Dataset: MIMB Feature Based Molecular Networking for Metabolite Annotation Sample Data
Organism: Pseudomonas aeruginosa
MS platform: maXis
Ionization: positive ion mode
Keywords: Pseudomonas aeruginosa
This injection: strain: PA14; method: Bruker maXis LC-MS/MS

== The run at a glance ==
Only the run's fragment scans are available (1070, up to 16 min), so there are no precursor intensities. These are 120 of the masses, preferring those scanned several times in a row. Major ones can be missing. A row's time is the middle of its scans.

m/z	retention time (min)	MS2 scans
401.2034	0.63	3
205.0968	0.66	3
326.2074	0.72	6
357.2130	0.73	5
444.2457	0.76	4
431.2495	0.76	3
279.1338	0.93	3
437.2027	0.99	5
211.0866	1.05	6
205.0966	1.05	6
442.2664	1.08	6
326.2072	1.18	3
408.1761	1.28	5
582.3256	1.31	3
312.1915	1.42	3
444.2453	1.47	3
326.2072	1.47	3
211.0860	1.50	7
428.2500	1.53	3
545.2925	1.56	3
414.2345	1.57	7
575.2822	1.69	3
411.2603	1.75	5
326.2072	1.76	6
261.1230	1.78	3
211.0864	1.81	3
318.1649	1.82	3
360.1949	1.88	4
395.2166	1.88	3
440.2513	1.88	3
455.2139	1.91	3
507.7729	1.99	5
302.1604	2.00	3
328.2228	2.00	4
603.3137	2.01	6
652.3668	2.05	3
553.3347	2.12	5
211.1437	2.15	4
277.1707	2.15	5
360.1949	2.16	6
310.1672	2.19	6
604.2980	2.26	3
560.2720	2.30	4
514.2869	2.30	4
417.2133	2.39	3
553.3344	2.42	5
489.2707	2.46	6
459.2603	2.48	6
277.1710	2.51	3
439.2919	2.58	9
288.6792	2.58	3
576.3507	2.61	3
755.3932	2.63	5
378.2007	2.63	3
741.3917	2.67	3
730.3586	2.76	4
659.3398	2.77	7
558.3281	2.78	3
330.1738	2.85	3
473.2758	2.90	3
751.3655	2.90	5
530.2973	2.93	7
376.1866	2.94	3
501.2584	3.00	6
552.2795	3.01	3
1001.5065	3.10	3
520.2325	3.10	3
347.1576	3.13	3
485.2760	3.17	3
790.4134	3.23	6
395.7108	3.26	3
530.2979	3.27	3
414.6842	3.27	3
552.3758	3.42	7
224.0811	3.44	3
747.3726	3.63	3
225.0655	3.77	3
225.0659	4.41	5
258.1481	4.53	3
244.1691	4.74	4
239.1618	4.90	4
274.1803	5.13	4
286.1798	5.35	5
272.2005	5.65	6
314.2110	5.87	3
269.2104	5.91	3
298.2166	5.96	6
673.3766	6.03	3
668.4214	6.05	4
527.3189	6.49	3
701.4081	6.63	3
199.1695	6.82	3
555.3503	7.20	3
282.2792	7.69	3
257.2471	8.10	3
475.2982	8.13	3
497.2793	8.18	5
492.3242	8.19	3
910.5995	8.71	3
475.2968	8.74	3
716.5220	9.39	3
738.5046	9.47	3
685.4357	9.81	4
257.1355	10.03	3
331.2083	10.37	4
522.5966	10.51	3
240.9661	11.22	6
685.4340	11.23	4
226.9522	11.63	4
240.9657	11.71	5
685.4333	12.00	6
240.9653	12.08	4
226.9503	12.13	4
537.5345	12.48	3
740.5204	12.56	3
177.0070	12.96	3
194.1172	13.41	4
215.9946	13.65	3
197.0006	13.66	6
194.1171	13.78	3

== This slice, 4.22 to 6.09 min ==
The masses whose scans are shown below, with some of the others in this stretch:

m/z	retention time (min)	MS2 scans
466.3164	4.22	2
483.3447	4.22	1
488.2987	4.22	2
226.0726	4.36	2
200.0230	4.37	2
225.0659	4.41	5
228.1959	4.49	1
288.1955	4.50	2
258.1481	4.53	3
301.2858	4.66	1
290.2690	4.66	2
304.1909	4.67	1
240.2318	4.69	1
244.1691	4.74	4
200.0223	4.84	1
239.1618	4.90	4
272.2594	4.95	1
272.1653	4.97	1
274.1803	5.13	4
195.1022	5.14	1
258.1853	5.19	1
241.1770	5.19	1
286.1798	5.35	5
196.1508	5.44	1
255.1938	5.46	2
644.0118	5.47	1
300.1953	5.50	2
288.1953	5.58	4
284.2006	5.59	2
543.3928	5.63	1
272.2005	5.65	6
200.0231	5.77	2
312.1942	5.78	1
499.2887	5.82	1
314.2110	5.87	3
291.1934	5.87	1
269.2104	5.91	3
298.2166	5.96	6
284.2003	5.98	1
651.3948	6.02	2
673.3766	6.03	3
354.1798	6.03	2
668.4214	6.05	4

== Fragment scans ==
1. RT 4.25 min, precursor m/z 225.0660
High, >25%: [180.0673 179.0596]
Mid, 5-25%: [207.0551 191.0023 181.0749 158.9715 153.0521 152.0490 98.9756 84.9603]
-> Tentatively phenazine-1-carboxylic acid, O=C(O)c1cccc2nc3ccccc3nc12 (C13H8N2O2, [M+H]+).
Candidates for C13H8N2O2 [M+H]+, with the chance of each: 58% phenazine-1-carboxylic acid, O=C(O)c1cccc2nc3ccccc3nc12; 42% not listed
Peak assignments: 207.0551 = C13H7N2O+ loss of H2O; 180.0673 = C12H8N2+•; 179.0596 = C12H7N2+ loss of CH2O2; 152.0490 = C11H6N+ loss of C2H3NO2

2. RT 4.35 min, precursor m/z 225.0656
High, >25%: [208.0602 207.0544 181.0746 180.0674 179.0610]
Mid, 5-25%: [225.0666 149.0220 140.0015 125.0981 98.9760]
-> Tentatively phenazine-1-carboxylic acid, O=C(O)c1cccc2nc3ccccc3nc12 (C13H8N2O2, [M+H]+).
Candidates for C13H8N2O2 [M+H]+, with the chance of each: 58% phenazine-1-carboxylic acid, O=C(O)c1cccc2nc3ccccc3nc12; 3% phenazine-2-carboxylic acid, O=C(O)c1ccc2nc3ccccc3nc2c1; 39% not listed
Peak assignments: 225.0666 = precursor; 207.0544 = C13H7N2O+ loss of H2O; 180.0674 = C12H8N2+•; 179.0610 = C12H7N2+ loss of CH2O2

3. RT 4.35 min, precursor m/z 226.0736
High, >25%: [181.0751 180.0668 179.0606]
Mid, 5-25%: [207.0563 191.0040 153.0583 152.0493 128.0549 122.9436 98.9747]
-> Reads as calcium adduct ion (CaC6H18O6+).

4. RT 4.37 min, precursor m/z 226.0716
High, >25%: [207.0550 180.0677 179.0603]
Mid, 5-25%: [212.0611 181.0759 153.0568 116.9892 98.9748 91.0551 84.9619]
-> Reads as calcium adduct ion (CaC6H18O6+). This scan alone may not settle the call.

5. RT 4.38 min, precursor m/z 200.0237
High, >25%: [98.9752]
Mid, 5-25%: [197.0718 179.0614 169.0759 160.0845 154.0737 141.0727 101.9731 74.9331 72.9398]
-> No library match. No formula scored well.

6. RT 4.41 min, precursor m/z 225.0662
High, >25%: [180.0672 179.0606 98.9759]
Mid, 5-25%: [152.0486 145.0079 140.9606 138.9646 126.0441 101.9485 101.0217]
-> Tentatively phenazine-1-carboxylic acid, O=C(O)c1cccc2nc3ccccc3nc12 (C13H8N2O2, [M+H]+).
Candidates for C13H8N2O2 [M+H]+, with the chance of each: 58% phenazine-1-carboxylic acid, O=C(O)c1cccc2nc3ccccc3nc12; 42% not listed
Peak assignments: 180.0672 = C12H8N2+•; 179.0606 = C12H7N2+ loss of CH2O2; 152.0486 = C11H6N+ loss of C2H3NO2

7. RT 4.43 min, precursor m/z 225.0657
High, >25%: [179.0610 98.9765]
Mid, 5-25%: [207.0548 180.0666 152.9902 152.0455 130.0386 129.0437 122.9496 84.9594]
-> Tentatively phenazine-1-carboxylic acid, O=C(O)c1cccc2nc3ccccc3nc12 (C13H8N2O2, [M+H]+).
Candidates for C13H8N2O2 [M+H]+, with the chance of each: 58% phenazine-1-carboxylic acid, O=C(O)c1cccc2nc3ccccc3nc12; 4% phenazine-2-carboxylic acid, O=C(O)c1ccc2nc3ccccc3nc2c1; 38% not listed
Peak assignments: 207.0548 = C13H7N2O+ loss of H2O; 179.0610 = C12H7N2+ loss of CH2O2

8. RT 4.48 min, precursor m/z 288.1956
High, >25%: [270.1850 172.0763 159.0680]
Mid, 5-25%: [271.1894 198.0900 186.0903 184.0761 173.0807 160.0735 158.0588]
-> The ion is C18H26NO2+. This scan alone may not settle the call.
Peak assignments: 270.1850 = C18H24NO+ loss of H2O; 186.0903 = C12H12NO+; 172.0763 = C11H10NO+; 159.0680 = C10H9NO+•

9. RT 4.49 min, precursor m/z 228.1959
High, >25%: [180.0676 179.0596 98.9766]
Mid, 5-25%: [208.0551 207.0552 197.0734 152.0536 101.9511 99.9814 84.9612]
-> Best ion formula, uncertain: C13H26NO2+. Much of the strong signal is not assigned to this ion.

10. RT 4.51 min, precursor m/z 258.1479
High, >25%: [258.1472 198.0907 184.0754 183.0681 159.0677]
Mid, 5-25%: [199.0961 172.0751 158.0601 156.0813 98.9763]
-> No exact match. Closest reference: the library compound, CCCCCC=CCc1c(C)c(O)c2ccccc2[n+]1[O-] ([M+H]+ 286.1802), shifted by -28.0313 (-C2H4). (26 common, 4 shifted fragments) Ion C16H20NO2+, neutral C16H19NO2. The link is tentative.
Peak assignments: 258.1472 = precursor; 198.0907 = C13H12NO+ loss of C3H8O; 184.0754 = C12H10NO+ loss of C4H10O; 183.0681 = C12H9NO+•; 172.0751 = C11H10NO+ loss of C5H10O; 159.0677 = C10H9NO+•; 158.0601 = C10H8NO+; 156.0813 = C11H10N+

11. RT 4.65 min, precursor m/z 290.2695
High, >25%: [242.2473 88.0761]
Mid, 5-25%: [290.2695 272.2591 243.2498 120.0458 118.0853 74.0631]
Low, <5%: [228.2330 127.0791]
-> Likely formula C16H35NO3 ([M+H]+, ion C16H36NO3+).
Candidates for C16H35NO3 [M+H]+, with the chance of each: 46% N,N-bis(2-hydroxyethyl)dodecan-1-amine oxide, CCCCCCCCCCCC[N+]([O-])(CCO)CCO; 54% not listed
Peak assignments: 290.2695 = precursor; 272.2591 = C16H34NO2+ loss of H2O; 242.2473 = C15H32NO+ loss of CH4O2; 228.2330 = C14H30NO+ loss of C2H6O2; 88.0761 = C4H10NO+

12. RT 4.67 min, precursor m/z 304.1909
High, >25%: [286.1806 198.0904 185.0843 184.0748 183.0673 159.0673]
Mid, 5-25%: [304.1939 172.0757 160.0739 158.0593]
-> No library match. Formula candidates: C18H26NO3+, score 0.94. The first would be C18H25NO3 as [M+H]+. Assuming C18H26NO3+: assigned product ions: 286.1806 C18H24NO2+, 172.0757 C11H10NO+, 158.0593 C10H8NO+. Neutral losses: H2O to 286.1806.

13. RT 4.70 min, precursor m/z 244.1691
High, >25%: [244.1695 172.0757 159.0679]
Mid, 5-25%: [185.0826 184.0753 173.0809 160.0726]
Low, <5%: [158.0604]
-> HHQ, CCCCCCCc1cc(=O)c2ccccc2[nH]1; C16H21NO, [M+H]+. No standard was run.
Candidates for C16H21NO [M+H]+, with the chance of each: 98% HHQ, CCCCCCCc1cc(=O)c2ccccc2[nH]1; 2% not listed
Peak assignments: 244.1695 = precursor; 172.0757 = C11H10NO+ loss of C5H12; 159.0679 = C10H9NO+•; 158.0604 = C10H8NO+ loss of C6H14

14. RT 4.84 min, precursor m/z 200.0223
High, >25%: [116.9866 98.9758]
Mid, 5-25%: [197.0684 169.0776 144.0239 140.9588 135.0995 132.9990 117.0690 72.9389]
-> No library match. No formula scored well.

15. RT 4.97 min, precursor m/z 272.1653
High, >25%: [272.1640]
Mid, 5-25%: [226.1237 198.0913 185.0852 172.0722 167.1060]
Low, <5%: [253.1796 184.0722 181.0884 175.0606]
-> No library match. No formula scored well. Neutral losses: C2H6O to 226.1237.

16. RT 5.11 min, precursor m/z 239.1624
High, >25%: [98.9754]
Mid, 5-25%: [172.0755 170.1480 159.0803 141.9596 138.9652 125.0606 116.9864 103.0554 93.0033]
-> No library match. No formula scored well.

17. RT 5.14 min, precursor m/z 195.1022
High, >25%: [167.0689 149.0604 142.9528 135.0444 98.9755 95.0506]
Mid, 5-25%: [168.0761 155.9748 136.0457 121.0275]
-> Likely formula C11H14O3 ([M+H]+, ion C11H15O3+).

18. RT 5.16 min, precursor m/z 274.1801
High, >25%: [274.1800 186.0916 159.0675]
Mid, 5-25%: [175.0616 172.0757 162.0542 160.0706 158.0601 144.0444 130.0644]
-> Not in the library, but it fragments like a known compound (CCCCCC=CCc1c(C)c(O)c2ccccc2[n+]1[O-]) offset by -12.0000 = -C. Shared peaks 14, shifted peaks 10. So [M+H]+ of C17H23NO2. The link is tentative.
Peak assignments: 274.1800 = precursor; 186.0916 = C12H12NO+ loss of C5H12O; 172.0757 = C11H10NO+; 162.0542 = C9H8NO2+; 159.0675 = C10H9NO+•; 158.0601 = C10H8NO+; 144.0444 = C9H6NO+; 130.0644 = C9H8N+

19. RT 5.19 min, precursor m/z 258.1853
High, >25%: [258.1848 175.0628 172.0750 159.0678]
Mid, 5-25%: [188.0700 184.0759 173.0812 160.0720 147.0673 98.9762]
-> Likely formula C17H23NO ([M+H]+, ion C17H24NO+). This scan alone may not settle the call.
Peak assignments: 258.1848 = precursor; 172.0750 = C11H10NO+ loss of C6H14; 159.0678 = C10H9NO+•

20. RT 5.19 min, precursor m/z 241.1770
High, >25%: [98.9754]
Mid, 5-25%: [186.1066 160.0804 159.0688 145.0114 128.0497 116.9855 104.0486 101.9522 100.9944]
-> Best ion formula, uncertain: C12H26NaO3+. This ion alone may not settle the call. Much of the strong signal is not assigned to this ion.

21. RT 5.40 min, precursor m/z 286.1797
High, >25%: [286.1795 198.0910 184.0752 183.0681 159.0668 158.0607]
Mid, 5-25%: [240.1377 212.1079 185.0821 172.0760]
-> [M+H]+ of C18H23NO2; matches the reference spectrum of [n+]1([O-])c(CC=CCCCCC)c(C)c(O)c2ccccc21.
Peak assignments: 286.1795 = precursor; 240.1377 = C16H18NO+ loss of C2H6O; 212.1079 = C14H14NO+ loss of C4H10O; 198.0910 = C13H12NO+ loss of C5H12O; 184.0752 = C12H10NO+; 183.0681 = C12H9NO+•; 172.0760 = C11H10NO+; 158.0607 = C10H8NO+

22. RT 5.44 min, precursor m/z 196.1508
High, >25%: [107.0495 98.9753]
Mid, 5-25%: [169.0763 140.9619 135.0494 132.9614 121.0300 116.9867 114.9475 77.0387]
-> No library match. No formula scored well.

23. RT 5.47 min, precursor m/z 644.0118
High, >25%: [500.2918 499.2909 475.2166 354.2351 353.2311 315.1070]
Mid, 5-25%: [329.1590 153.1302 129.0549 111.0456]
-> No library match. No formula scored well.

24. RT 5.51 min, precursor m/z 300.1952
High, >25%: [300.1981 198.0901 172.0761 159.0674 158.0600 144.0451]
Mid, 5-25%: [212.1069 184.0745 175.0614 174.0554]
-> Likely formula C19H25NO2 ([M+H]+, ion C19H26NO2+). Likely class: Quinolines and derivatives.
Candidates for C19H25NO2 [M+H]+, with the chance of each: 15% 1-hydroxy-3-methyl-2-[(E)-non-2-enyl]quinolin-4-one, CCCCCCC=CCc1c(C)c(=O)c2ccccc2n1O; 7% CCCCCCCCC=Cc1cc(=O)c2ccccc2n1O (in silico); 78% not listed
Peak assignments: 300.1981 = precursor; 212.1069 = C14H14NO+ loss of C5H12O; 174.0554 = C10H8NO2+; 172.0761 = C11H10NO+; 159.0674 = C10H9NO+•; 158.0600 = C10H8NO+; 144.0451 = C9H6NO+

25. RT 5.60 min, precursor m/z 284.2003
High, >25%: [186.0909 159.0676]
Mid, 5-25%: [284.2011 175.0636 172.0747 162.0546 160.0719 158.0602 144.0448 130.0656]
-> Likely formula C19H25NO ([M+H]+, ion C19H26NO+). Likely class: Quinolines and derivatives.
Candidates for C19H25NO [M+H]+, with the chance of each: 10% CCCCCCCC=CCc1cc(=O)c2ccccc2[nH]1 (in silico); 90% not listed
Peak assignments: 284.2011 = precursor; 186.0909 = C12H12NO+ loss of C7H14; 172.0747 = C11H10NO+; 159.0676 = C10H9NO+•; 158.0602 = C10H8NO+; 144.0448 = C9H6NO+; 130.0656 = C9H8N+

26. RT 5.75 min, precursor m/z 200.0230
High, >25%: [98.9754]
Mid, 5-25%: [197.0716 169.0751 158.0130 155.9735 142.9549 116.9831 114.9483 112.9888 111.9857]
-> Reads as inorganic or metal-containing ion. This scan alone may not settle the call.

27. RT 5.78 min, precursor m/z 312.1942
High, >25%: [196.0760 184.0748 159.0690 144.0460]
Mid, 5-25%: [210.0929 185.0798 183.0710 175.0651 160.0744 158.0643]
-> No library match. Formula candidates: C20H26NO2+, score 0.56. The first would be C20H25NO2 as [M+H]+. Assuming C20H26NO2+: peaks explained: 210.0929 C14H12NO+, 196.0760 C13H10NO+, 184.0748 C12H10NO+.

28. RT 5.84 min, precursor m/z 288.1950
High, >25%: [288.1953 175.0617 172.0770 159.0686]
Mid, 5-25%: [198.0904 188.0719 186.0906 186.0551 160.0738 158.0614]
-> The ion is C18H26NO2+. This scan alone may not settle the call.

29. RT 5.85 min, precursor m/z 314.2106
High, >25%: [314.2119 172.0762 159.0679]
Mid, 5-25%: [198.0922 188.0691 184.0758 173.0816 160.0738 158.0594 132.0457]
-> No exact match. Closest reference: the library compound, CCCCCC=CCc1c(C)c(O)c2ccccc2[n+]1[O-] ([M+H]+ 286.1802), shifted by +28.0313 (+C2H4). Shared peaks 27, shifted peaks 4. So [M+H]+ of C20H27NO2. The scaffold is a hypothesis.
Peak assignments: 314.2119 = precursor; 198.0922 = C13H12NO+; 184.0758 = C12H10NO+; 172.0762 = C11H10NO+; 159.0679 = C10H9NO+•; 158.0594 = C10H8NO+

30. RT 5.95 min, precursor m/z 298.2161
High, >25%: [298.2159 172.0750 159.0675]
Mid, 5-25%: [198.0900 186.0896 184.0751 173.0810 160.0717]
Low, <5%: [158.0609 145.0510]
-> Tentatively CCCCCCCCC=CCc1cc(=O)c2ccccc2[nH]1 or a related isomer (C20H27NO, [M+H]+).
Peak assignments: 298.2159 = precursor; 184.0751 = C12H10NO+; 172.0750 = C11H10NO+; 159.0675 = C10H9NO+•; 158.0609 = C10H8NO+

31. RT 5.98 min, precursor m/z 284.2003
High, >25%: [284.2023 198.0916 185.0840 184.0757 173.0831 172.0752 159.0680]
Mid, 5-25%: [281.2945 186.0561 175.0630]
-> Formula only (level 4): C19H25NO, [M+H]+.
Peak assignments: 284.2023 = precursor; 198.0916 = C13H12NO+ loss of C6H14; 185.0840 = C12H11NO+•; 184.0757 = C12H10NO+; 173.0831 = C11H11NO+•; 172.0752 = C11H10NO+; 159.0680 = C10H9NO+•

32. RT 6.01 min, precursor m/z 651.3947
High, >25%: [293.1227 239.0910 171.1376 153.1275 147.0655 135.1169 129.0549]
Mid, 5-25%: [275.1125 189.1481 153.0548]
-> Likely formula C32H58O13 ([M+H]+, ion C32H59O13+). Likely class: Fatty Acyls.
Candidates for C32H58O13 [M+H]+, with the chance of each: 49% Rha-Rha-C10-C10, CCCCCCCC(CC(=O)O)OC(=O)CC(CCCCCCC)OC1OC(C)C(O)C(O)C1OC1OC(C)C(O)C(O)C1O; 8% CCCCCCCC(CC(=O)O)OC(=O)CC(CCCCCCC)OC1OC(C)C(O)C(OC2OC(C)C(O)C(O)C2O)C1O; 43% not listed
Peak assignments: 293.1227 = C12H21O8+; 275.1125 = C12H19O7+; 239.0910 = C12H15O5+; 189.1481 = C10H21O3+; 171.1376 = C10H19O2+; 153.1275 = C10H17O+; 153.0548 = C8H9O3+; 147.0655 = C6H11O4+; 135.1169 = C10H15+; 129.0549 = C6H9O3+

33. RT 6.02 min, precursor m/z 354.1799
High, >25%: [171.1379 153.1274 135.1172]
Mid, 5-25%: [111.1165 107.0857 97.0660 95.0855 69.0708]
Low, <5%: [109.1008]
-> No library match. Formula candidates: C20H24N3O3+, score 0.44. Small ions: 135.1172 C10H15+, 111.1165 C8H15+, 107.0857 C8H11+, 95.0855 C7H11+, 69.0708 C5H9+.

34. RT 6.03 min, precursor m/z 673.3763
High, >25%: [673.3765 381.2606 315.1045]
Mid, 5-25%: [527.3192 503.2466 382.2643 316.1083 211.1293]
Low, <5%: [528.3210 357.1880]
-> Elutes with scan 32, and the two masses fit one molecule, C32H58O13, as [M+H]+ there and [M+Na]+ here. Tentatively Rha-Rha-C10-C10, CCCCCCCC(CC(=O)O)OC(=O)CC(CCCCCCC)OC1OC(C)C(O)C(O)C1OC1OC(C)C(O)C(O)C1O or a related isomer (C32H58O13, [M+Na]+). Likely class: Fatty Acyls.
Peak assignments: 673.3765 = precursor; 527.3192 = C26H48NaO9+; 381.2606 = C20H38NaO5+; 357.1880 = C16H30NaO7+; 315.1045 = C12H20NaO8+; 211.1293 = C10H20NaO3+

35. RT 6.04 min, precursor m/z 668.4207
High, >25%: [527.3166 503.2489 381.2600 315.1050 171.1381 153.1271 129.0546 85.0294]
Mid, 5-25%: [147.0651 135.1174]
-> Appears at about the same time as scan 34, and together they fit one molecule, C32H58O13, as [M+Na]+ there and [M+NH4]+ here. The ion is then C32H62NO13+.

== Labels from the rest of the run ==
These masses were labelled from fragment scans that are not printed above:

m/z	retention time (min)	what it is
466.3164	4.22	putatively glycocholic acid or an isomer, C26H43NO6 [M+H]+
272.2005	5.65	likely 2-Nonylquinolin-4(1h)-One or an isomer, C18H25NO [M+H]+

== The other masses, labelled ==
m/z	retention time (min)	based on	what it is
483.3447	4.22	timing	probably [M+NH4]+ of the molecule that gives 466.3164 (putatively glycocholic acid or an isomer)
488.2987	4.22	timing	probably [M+Na]+ of the molecule that gives 466.3164 (putatively glycocholic acid or an isomer)
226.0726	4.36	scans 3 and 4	probably a calcium adduct ion
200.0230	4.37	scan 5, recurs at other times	unlabelled (perhaps background, or a peak's tail)
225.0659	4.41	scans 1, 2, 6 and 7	tentatively phenazine-1-carboxylic acid, C13H8N2O2 [M+H]+
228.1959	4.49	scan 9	tentatively C13H26NO2+ (the spectrum may be mixed)
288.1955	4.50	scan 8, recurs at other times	probably C18H26NO2+ (perhaps background, or a peak's tail)
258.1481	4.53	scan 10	probably C16H19NO2 [M+H]+
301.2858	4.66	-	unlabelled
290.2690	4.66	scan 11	probably C16H35NO3 [M+H]+
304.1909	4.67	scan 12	unlabelled
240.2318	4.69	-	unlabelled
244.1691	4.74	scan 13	HHQ, C16H21NO [M+H]+
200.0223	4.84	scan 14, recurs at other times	unlabelled (perhaps background, or a peak's tail)
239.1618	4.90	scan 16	unlabelled
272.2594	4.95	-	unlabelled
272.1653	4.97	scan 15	unlabelled
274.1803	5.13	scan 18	probably C17H23NO2 [M+H]+
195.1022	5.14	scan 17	probably C11H14O3 [M+H]+
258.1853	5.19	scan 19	probably C17H23NO [M+H]+
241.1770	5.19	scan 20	tentatively C12H26NaO3+ (the spectrum may be mixed)
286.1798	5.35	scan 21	putatively CCCCCC=CCc1c(C)c(O)c2ccccc2[n+]1[O-], C18H23NO2 [M+H]+
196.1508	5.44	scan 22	unlabelled
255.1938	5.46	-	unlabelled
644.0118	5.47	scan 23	unlabelled
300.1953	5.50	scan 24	probably C19H25NO2 [M+H]+
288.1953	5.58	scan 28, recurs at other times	probably C18H26NO2+ (perhaps background, or a peak's tail)
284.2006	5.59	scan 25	probably C19H25NO [M+H]+
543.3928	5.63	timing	probably [2M+H]+ of the molecule that gives 272.2005 (likely 2-Nonylquinolin-4(1h)-One or an isomer)
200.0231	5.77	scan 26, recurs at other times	probably an inorganic or metal-containing ion (perhaps background, or a peak's tail)
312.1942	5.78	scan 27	unlabelled
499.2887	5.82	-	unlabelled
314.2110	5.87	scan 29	probably C20H27NO2 [M+H]+
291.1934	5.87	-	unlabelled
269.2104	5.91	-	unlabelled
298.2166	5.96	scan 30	tentatively CCCCCCCCC=CCc1cc(=O)c2ccccc2[nH]1 or an isomer, C20H27NO [M+H]+
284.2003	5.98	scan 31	probably C19H25NO [M+H]+
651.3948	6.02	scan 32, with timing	probably [M+H]+ of the molecule that gives 673.3766 (tentatively Rha-Rha-C10-C10 or an isomer)
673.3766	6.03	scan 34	tentatively Rha-Rha-C10-C10 or an isomer, C32H58O13 [M+Na]+
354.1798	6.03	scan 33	unlabelled
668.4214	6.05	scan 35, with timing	probably [M+NH4]+ of the molecule that gives 673.3766 (tentatively Rha-Rha-C10-C10 or an isomer)

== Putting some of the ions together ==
- At 4.22 min, 3 masses probably come from one molecule, putatively glycocholic acid or an isomer (C26H43NO6): 466.3164 [M+H]+, 488.2987 [M+Na]+ and 483.3447 [M+NH4]+.
- At 5.65 min, 2 masses probably come from one molecule, likely 2-Nonylquinolin-4(1h)-One or an isomer (C18H25NO): 272.2005 [M+H]+ and 543.3928 [2M+H]+.
- At 6.03 min, 3 masses probably come from one molecule, tentatively Rha-Rha-C10-C10 or an isomer (C32H58O13): 673.3766 [M+Na]+, 651.3948 [M+H]+ and 668.4214 [M+NH4]+.